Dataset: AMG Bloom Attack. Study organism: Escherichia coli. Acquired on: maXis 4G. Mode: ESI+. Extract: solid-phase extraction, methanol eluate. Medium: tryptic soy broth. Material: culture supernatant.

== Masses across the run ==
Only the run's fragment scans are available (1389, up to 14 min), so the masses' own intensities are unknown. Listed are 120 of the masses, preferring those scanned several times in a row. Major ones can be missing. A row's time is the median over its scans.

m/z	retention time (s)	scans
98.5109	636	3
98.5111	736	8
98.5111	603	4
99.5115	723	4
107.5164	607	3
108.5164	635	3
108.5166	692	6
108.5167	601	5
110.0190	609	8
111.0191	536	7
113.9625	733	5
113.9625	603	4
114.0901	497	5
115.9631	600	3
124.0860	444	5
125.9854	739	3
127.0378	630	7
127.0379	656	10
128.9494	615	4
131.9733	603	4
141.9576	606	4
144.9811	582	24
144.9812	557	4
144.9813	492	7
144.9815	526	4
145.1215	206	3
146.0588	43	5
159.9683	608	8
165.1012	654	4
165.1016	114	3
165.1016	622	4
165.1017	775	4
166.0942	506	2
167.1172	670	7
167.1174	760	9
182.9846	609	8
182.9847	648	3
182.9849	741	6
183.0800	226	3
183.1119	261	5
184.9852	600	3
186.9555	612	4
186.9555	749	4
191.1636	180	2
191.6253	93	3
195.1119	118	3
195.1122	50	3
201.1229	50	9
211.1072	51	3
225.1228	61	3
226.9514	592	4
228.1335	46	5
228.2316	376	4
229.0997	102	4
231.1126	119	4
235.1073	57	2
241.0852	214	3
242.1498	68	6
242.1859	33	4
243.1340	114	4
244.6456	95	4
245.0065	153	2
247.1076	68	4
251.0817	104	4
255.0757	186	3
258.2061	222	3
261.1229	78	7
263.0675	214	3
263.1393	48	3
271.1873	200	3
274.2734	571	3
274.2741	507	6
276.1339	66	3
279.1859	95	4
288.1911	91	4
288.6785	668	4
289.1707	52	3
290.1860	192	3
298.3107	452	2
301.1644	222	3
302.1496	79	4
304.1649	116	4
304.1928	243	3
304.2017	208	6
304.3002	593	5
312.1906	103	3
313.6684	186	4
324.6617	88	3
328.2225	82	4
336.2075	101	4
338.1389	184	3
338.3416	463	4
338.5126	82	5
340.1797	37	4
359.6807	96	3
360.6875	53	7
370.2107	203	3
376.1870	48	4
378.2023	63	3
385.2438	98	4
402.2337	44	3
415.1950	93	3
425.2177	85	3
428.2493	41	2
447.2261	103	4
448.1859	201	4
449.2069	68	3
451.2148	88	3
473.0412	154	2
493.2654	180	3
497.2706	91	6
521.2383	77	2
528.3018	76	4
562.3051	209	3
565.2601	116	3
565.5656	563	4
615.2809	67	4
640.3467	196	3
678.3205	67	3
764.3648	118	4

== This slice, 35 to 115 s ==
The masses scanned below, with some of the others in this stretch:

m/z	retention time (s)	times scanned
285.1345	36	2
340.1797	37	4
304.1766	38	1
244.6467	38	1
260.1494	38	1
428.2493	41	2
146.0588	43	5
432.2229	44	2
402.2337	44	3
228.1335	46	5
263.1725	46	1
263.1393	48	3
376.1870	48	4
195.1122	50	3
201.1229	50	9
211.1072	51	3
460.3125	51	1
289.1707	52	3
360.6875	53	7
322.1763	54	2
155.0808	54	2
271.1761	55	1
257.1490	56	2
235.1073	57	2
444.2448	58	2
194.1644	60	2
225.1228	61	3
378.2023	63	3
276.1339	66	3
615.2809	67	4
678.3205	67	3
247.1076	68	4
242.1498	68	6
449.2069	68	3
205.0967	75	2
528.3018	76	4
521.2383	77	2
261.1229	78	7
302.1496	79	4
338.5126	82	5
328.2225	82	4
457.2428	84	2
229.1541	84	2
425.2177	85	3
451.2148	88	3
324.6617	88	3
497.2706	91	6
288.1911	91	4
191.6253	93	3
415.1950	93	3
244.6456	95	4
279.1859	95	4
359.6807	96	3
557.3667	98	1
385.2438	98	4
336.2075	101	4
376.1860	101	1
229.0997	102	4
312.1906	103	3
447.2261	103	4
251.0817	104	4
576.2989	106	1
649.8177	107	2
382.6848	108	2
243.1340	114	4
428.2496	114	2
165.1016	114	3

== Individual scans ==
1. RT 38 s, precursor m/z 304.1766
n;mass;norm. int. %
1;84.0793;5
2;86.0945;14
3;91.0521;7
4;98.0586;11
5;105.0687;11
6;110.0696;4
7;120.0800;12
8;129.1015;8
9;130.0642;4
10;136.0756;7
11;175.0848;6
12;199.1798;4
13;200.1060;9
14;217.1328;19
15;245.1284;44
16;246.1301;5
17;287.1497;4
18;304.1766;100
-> Composition C15H22N5O2+; not identified further.
Assigned peaks: 304.1766: precursor; 287.1497: C15H19N4O2+ (NH3 lost); 217.1328: C13H17N2O+ (C2H5N3O lost); 200.1060: C13H14NO+ (C2H8N4O lost); 175.0848: C10H11N2O+ (C5H11N3O lost); 136.0756: C8H10NO+ (C7H12N4O lost); 130.0642: C9H8N+ (C6H14N4O2 lost); 129.1015: C6H13N2O+ (C9H9N3O lost); 120.0800: C8H10N+ (C7H12N4O2 lost); 110.0696: C5H8N3+ (C10H14N2O2 lost); 105.0687: C8H9+ (C7H13N5O2 lost); 98.0586: C5H8NO+; 84.0793: C5H10N+

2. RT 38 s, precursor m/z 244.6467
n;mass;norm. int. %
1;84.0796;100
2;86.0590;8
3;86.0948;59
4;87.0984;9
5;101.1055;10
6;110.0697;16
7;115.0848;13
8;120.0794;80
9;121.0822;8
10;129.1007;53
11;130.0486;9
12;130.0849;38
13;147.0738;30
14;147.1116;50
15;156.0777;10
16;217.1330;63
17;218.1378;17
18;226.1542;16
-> Unassigned.

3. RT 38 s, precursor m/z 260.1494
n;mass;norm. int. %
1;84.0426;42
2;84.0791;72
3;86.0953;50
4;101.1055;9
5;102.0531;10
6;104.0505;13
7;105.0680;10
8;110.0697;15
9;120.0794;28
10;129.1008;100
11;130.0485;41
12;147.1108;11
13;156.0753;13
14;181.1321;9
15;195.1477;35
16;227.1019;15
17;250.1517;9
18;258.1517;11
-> Ion formula probably C13H18N5O+. This spectrum alone may not be enough to confirm it.
Assigned peaks: 129.1008: C6H13N2O+ (C7H5N3 lost); 120.0794: C8H10N+ (C5H8N4O lost); 110.0697: C5H8N3+ (C8H10N2O lost); 105.0680: C8H9+ (C5H9N5O lost); 101.1055: C5H13N2+ (C8H5N3O lost); 86.0953: C5H12N+ (C8H6N4O lost); 84.0791: C5H10N+ (C8H8N4O lost)
Structure candidates for C13H17N5O [M+H]+, most likely first: 50% 1,N6-Hydroxy-epoxyoctenal-adenine, CCCCCC(O)c1cnc2c3[nH]cnc3ncn12; 50% not listed

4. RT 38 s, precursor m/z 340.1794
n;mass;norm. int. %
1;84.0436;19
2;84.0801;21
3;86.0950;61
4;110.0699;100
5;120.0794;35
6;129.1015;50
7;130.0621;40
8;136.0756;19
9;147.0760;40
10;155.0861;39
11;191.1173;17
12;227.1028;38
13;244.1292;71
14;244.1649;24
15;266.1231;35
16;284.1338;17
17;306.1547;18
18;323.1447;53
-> By mass alone: 136.0756 C8H10NO+, 120.0794 C8H10N+, 110.0699 C5H8N3+, 86.0950 C5H12N+, 84.0801 C5H10N+, 84.0436 C4H6NO+.

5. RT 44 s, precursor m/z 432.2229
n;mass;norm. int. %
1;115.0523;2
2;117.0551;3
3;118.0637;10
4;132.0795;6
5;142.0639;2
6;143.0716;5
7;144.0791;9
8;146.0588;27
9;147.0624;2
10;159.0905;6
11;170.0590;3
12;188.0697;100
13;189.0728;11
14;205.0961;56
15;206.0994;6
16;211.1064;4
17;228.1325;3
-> [M+H]+ of C21H29N5O5; a weak lead is CC(C)CC(NC(=O)C(N)CC(N)=O)C(=O)NC(Cc1c[nH]c2ccccc12)C(=O)O or something close to it. Class: Polypeptides.
Assigned peaks: 205.0961: C11H13N2O2+; 188.0697: C11H10NO2+; 159.0905: C10H11N2+; 146.0588: C9H8NO+; 144.0791: C10H10N+; 132.0795: C9H10N+; 118.0637: C8H8N+
Structure candidates for C21H29N5O5 [M+H]+, most likely first: 23% CC(C)CC(NC(=O)C(N)CC(N)=O)C(=O)NC(Cc1c[nH]c2ccccc12)C(=O)O; 7% CCC(C)C(NC(=O)C(N)CC(N)=O)C(=O)NC(Cc1c[nH]c2ccccc12)C(=O)O; 70% not listed

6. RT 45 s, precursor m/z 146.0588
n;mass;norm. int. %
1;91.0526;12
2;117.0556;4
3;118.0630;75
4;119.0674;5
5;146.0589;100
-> Composition C9H8NO+; not identified further. This scan alone may not settle the call.

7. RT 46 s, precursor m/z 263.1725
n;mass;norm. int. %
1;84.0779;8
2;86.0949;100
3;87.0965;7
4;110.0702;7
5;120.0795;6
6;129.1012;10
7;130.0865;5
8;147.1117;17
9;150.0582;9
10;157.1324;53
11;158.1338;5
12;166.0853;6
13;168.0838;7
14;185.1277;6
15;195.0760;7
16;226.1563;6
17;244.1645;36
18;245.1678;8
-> By mass alone: 120.0795 C8H10N+, 86.0949 C5H12N+.

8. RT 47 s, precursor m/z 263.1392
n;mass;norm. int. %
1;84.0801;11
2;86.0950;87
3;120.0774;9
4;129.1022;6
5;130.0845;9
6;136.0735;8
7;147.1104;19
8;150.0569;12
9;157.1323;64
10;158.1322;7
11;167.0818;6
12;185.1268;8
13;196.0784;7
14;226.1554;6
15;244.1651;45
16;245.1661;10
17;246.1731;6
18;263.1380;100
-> Ion formula probably C14H19N2O3+. This ion alone may not settle the call.

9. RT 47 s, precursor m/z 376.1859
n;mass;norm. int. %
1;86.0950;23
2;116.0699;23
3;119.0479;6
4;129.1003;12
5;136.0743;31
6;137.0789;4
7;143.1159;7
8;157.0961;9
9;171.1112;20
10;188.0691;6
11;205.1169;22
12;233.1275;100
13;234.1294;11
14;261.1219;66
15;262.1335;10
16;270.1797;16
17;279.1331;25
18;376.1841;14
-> [M+H]+ of C19H25N3O5; probably Pro-Tyr-Pro, O=C(NC(Cc1ccc(O)cc1)C(=O)N1CCCC1C(=O)O)C1CCCN1 or a near isomer.
Assigned peaks: 376.1841: precursor; 279.1331: C14H19N2O4+ (C5H7NO lost); 262.1335: C17H16N3+; 261.1219: C14H17N2O3+ (C5H9NO2 lost); 233.1275: C13H17N2O2+ (C6H9NO3 lost); 205.1169: C8H17N2O4+ (C11H9NO lost); 188.0691: C11H10NO2+ (C8H16N2O3 lost); 171.1112: C8H15N2O2+; 157.0961: C7H13N2O2+; 143.1159: C7H15N2O+; 136.0743: C8H10NO+; 129.1003: C6H13N2O+; 119.0479: C8H7O+; 116.0699: C5H10NO2+; 86.0950: C5H12N+

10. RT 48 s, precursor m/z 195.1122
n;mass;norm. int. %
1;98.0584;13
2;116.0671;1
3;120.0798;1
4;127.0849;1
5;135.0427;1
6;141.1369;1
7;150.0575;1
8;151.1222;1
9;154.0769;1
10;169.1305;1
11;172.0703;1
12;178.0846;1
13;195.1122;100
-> Ion formula probably C10H15N2O2+.
Assigned peaks: 195.1122: precursor; 178.0846: C10H12NO2+ (NH3 lost); 151.1222: C9H15N2+ (CO2 lost); 135.0427: C8H7O2+ (C2H8N2 lost); 127.0849: C6H11N2O+ (C4H4O lost); 120.0798: C8H10N+ (C2H5NO2 lost); 98.0584: C5H8NO+ (C5H7NO lost)

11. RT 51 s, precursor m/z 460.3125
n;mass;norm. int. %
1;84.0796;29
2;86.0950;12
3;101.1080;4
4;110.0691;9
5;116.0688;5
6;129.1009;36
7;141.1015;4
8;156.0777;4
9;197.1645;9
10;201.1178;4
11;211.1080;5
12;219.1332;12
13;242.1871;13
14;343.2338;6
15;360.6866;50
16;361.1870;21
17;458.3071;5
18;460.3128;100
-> Ion formula probably C21H42N5O6+.
Assigned peaks: 242.1871: C17H24N+; 219.1332: C9H19N2O4+; 197.1645: C11H21N2O+; 141.1015: C7H13N2O+; 129.1009: C6H13N2O+; 116.0688: C5H10NO2+; 86.0950: C5H12N+; 84.0796: C5H10N+

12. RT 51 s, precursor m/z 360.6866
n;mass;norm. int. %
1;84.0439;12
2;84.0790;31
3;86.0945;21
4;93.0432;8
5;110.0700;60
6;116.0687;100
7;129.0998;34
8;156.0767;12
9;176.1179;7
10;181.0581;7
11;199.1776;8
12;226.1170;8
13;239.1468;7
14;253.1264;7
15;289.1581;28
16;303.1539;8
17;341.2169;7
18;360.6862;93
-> By mass alone: 116.0687 C5H10NO2+, 110.0700 C5H8N3+, 84.0439 C4H6NO+.

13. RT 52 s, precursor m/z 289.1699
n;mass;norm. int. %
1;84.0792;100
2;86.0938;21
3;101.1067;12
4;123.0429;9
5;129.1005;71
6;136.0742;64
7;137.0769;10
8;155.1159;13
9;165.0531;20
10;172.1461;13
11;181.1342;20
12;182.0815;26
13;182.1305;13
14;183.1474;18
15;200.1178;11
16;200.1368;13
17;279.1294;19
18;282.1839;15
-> By mass alone: 101.1067 C5H13N2+, 84.0792 C5H10N+.

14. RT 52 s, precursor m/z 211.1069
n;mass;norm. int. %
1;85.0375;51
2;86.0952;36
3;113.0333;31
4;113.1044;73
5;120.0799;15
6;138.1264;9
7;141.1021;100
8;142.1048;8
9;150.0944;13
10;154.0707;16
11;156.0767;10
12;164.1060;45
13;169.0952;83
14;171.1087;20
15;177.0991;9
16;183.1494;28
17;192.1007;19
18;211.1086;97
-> Composition C10H15N2O3+; not identified further. This scan alone may not settle the call.
Assigned peaks: 211.1086: precursor; 169.0952: C8H13N2O2+ (C2H2O lost); 141.1021: C7H13N2O+ (C3H2O2 lost); 120.0799: C8H10N+ (C2H5NO3 lost); 113.0333: C4H5N2O2+ (C6H10O lost); 86.0952: C5H12N+ (C5H3NO3 lost)

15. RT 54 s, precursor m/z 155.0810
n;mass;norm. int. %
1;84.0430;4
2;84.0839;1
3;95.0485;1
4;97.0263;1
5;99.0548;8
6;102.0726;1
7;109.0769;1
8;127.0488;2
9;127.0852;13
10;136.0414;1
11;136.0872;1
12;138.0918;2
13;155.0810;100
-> C7H11N2O2+; most likely C7H10N2O2 as [M+H]+. No structure assigned.
Assigned peaks: 155.0810: precursor; 127.0852: C6H11N2O+ (CO lost); 127.0488: C5H7N2O2+ (C2H4 lost); 99.0548: C4H7N2O+ (C3H4O lost); 95.0485: C6H7O+ (CH4N2O lost); 84.0430: C4H6NO+ (C3H5NO lost)

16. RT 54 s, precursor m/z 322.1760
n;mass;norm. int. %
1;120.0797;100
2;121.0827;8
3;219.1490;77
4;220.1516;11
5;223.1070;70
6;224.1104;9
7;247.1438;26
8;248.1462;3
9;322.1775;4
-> [M+H]+ of C16H23N3O4; probably Val-Phe-Gly, CC(C)C(N)C(=O)NC(Cc1ccccc1)C(=O)NCC(=O)O or a near isomer. Class: Polypeptides.
Assigned peaks: 322.1775: precursor; 247.1438: C14H19N2O2+ (C2H5NO2 lost); 223.1070: C11H15N2O3+ (C5H9NO lost); 219.1490: C13H19N2O+ (C3H5NO3 lost); 120.0797: C8H10N+

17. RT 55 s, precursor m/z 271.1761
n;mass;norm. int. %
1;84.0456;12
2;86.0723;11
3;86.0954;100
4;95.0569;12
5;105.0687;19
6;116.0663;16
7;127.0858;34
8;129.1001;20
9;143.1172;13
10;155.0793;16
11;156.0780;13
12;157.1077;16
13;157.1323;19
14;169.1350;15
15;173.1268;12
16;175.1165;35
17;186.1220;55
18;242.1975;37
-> By mass alone: 143.1172 C7H15N2O+, 105.0687 C8H9+, 86.0954 C5H12N+.

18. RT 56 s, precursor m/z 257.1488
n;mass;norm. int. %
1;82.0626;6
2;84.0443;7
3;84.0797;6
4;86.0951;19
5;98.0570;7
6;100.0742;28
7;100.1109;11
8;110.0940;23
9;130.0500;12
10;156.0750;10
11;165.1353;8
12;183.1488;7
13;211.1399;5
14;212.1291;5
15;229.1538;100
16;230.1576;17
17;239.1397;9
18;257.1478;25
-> Ion formula probably C12H21N2O4+.
Assigned peaks: 257.1478: precursor; 229.1538: C11H21N2O3+ (CO lost); 183.1488: C10H19N2O+ (C2H2O3 lost); 130.0500: C5H8NO3+ (C7H13NO lost); 100.1109: C6H14N+ (C6H7NO4 lost); 100.0742: C5H10NO+ (C7H11NO3 lost); 86.0951: C5H12N+ (C7H9NO4 lost); 84.0797: C5H10N+ (C7H11NO4 lost); 84.0443: C4H6NO+ (C8H15NO3 lost)

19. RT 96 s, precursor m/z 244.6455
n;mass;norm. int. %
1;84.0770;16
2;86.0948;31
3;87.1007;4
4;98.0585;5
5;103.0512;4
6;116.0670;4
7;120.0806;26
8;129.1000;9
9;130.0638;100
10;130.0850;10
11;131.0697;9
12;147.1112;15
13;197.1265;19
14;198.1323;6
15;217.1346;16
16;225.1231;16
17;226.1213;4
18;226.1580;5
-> Not annotated.

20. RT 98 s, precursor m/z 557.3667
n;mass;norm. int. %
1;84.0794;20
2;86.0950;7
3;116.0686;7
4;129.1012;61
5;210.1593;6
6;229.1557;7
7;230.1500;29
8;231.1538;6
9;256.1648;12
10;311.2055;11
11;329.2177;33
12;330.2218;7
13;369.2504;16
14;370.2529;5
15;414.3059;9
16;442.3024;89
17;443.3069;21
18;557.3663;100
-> By mass alone: 86.0950 C5H12N+, 84.0794 C5H10N+.

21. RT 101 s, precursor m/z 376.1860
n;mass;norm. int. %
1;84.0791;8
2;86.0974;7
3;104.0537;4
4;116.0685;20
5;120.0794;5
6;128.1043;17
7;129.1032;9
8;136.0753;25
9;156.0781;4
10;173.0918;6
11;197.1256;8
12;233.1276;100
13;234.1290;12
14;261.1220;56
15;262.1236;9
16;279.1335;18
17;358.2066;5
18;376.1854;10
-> [M+H]+ of C19H25N3O5; a weak lead is Pro-Tyr-Pro, O=C(NC(Cc1ccc(O)cc1)C(=O)N1CCCC1C(=O)O)C1CCCN1 or something close to it.
Assigned peaks: 376.1854: precursor; 279.1335: C14H19N2O4+ (C5H7NO lost); 261.1220: C14H17N2O3+ (C5H9NO2 lost); 233.1276: C13H17N2O2+ (C6H9NO3 lost); 173.0918: C7H13N2O3+; 136.0753: C8H10NO+; 120.0794: C8H10N+; 84.0791: C5H10N+

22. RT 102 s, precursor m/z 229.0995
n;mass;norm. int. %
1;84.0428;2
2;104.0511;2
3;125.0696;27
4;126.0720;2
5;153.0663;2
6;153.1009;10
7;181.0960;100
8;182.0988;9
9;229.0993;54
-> [M+H]+ of C10H16N2O2S; a weak lead is cyclo(methionylpropyl), CSCCC1NC(=O)C2CCCN2C1=O or something close to it.
Assigned peaks: 229.0993: precursor; 181.0960: C9H13N2O2+ (CH4S lost); 153.1009: C8H13N2O+ (C2H4OS lost); 125.0696: C6H9N2O+ (C4H8OS lost)

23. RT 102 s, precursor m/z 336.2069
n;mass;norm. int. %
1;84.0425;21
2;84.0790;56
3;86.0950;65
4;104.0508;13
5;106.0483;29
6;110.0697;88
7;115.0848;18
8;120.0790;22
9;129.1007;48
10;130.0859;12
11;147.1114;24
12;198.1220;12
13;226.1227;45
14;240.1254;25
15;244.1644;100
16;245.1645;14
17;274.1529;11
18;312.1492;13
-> By mass alone: 147.1114 C6H15N2O2+, 130.0859 C6H12NO2+, 115.0848 C5H11N2O+, 106.0483 C3H8NO3+, 86.0950 C5H12N+.

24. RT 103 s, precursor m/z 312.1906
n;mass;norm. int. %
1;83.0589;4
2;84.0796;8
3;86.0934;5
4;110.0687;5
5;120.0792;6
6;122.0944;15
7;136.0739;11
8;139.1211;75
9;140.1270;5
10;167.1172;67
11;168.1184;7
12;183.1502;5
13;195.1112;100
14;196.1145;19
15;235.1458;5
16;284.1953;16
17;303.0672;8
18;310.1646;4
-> Ion formula probably C15H26N3O4+. This spectrum alone may not be enough to confirm it.
Assigned peaks: 284.1953: C14H26N3O3+ (CO lost); 195.1112: C10H15N2O2+ (C5H11NO2 lost); 167.1172: C9H15N2O+ (C6H11NO3 lost); 139.1211: C8H15N2+ (C7H11NO4 lost); 136.0739: C8H10NO+ (C7H16N2O3 lost); 120.0792: C8H10N+ (C7H16N2O4 lost); 84.0796: C5H10N+; 83.0589: C4H7N2+

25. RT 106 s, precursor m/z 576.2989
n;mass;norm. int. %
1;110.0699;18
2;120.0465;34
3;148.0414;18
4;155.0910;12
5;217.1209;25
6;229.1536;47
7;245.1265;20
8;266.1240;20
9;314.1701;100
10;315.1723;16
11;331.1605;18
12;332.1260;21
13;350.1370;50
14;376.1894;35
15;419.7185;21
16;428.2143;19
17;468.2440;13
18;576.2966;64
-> By mass alone: 155.0910 C6H11N4O+, 110.0699 C5H8N3+.

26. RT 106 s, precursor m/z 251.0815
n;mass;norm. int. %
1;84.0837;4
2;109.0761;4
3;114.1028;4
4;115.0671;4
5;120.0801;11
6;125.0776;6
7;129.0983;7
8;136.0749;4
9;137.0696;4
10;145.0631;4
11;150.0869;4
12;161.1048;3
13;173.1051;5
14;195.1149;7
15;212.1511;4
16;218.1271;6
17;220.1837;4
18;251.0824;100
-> Comes out with scan 22, and together they fit one molecule, C10H16N2O2S, as [M+H]+ there and [M+Na]+ here. The ion is then C10H16N2NaO2S+.

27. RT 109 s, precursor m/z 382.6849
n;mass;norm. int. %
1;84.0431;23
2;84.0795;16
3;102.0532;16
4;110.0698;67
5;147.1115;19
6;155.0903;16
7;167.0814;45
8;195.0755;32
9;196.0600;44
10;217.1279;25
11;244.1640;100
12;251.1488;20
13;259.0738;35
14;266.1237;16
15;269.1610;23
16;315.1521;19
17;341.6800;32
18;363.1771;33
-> By mass alone: 147.1115 C6H15N2O2+, 110.0698 C5H8N3+, 102.0532 C4H8NO2+, 84.0795 C5H10N+.

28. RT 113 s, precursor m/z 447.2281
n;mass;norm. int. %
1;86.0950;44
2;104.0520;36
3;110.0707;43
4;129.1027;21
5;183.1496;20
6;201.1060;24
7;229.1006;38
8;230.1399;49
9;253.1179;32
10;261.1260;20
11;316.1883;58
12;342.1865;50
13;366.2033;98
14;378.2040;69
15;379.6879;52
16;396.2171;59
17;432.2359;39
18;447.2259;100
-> C19H35N4O6S+; most likely C19H34N4O6S as [M+H]+. No structure assigned. This scan alone may not settle the call.
Assigned peaks: 447.2259: precursor; 378.2040: C16H32N3O5S+ (C3H3NO lost); 366.2033: C15H32N3O5S+ (C4H3NO lost); 261.1260: C11H21N2O3S+ (C8H14N2O3 lost); 253.1179: C12H17N2O4+ (C7H18N2O2S lost); 230.1399: C14H18N2O+•; 110.0707: C5H8N3+; 104.0520: C4H10NS+; 86.0950: C5H12N+
Structure candidates for C19H34N4O6S [M+H]+, most likely first: 6% CSCCC(N)C(=O)N1CCCC1C(=O)NC(CC(C)C)C(=O)NC(CO)C(=O)O (in silico); 5% CCC(C)C(NC(=O)C1CCCN1C(=O)C(N)CCSC)C(=O)NC(CO)C(=O)O (in silico); 89% not listed

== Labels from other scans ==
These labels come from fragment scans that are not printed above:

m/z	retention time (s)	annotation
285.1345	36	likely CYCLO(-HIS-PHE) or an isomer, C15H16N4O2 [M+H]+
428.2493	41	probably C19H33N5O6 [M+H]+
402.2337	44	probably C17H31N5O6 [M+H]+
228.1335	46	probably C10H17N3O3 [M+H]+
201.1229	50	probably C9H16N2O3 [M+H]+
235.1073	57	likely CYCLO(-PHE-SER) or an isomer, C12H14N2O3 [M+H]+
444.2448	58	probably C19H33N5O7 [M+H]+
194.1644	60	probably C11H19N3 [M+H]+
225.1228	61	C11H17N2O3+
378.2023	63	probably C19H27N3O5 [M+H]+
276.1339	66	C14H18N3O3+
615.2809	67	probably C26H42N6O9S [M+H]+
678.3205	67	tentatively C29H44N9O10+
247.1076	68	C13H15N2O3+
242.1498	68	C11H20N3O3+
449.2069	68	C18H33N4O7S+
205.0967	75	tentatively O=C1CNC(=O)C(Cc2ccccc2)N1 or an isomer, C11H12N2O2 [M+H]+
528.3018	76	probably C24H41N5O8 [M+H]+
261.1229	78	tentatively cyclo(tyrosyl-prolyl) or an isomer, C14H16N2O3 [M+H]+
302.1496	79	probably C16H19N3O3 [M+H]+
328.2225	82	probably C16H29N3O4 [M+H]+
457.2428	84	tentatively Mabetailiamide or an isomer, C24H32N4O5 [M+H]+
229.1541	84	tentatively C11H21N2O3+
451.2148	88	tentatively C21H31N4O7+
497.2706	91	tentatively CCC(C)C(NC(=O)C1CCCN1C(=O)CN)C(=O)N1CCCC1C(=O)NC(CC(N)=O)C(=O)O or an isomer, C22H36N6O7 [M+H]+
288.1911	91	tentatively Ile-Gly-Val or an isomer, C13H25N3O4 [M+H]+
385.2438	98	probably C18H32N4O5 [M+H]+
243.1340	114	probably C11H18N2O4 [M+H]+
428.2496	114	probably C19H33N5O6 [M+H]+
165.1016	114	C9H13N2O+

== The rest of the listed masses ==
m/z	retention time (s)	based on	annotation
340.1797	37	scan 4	unlabelled
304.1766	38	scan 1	C15H22N5O2+
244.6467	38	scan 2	unlabelled
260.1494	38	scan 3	tentatively C13H18N5O+
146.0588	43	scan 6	probably C9H8NO+
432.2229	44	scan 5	tentatively CC(C)CC(NC(=O)C(N)CC(N)=O)C(=O)NC(Cc1c[nH]c2ccccc12)C(=O)O or an isomer, C21H29N5O5 [M+H]+
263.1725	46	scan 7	unlabelled
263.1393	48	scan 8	tentatively C14H19N2O3+
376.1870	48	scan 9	likely Pro-Tyr-Pro or an isomer, C19H25N3O5 [M+H]+
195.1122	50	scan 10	tentatively C10H15N2O2+
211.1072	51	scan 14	probably C10H15N2O3+
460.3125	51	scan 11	tentatively C21H42N5O6+
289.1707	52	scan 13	unlabelled
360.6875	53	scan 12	unlabelled
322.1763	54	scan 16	likely Val-Phe-Gly or an isomer, C16H23N3O4 [M+H]+
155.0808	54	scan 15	probably C7H10N2O2 [M+H]+
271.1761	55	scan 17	unlabelled
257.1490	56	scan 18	tentatively C12H21N2O4+
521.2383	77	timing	probably [2M+H]+ of the molecule that gives 261.1229 (tentatively cyclo(tyrosyl-prolyl) or an isomer)
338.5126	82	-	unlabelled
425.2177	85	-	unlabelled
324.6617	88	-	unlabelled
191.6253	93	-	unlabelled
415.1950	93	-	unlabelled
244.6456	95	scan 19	unlabelled
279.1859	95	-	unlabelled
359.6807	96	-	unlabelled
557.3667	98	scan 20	unlabelled
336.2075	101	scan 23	unlabelled
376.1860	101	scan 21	tentatively Pro-Tyr-Pro or an isomer, C19H25N3O5 [M+H]+
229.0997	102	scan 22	tentatively cyclo(methionylpropyl) or an isomer, C10H16N2O2S [M+H]+
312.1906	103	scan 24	tentatively C15H26N3O4+
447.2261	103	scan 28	probably C19H34N4O6S [M+H]+
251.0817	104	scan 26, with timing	probably [M+Na]+ of the molecule that gives 229.0997 (tentatively cyclo(methionylpropyl) or an isomer)
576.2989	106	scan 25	unlabelled
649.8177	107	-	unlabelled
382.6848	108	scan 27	unlabelled

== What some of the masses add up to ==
- At 78 s, 2 masses probably come from one molecule, tentatively cyclo(tyrosyl-prolyl) or an isomer (C14H16N2O3): 261.1229 [M+H]+ and 521.2383 [2M+H]+.
- At 102 s, 2 masses probably come from one molecule, tentatively cyclo(methionylpropyl) or an isomer (C10H16N2O2S): 229.0997 [M+H]+ and 251.0817 [M+Na]+.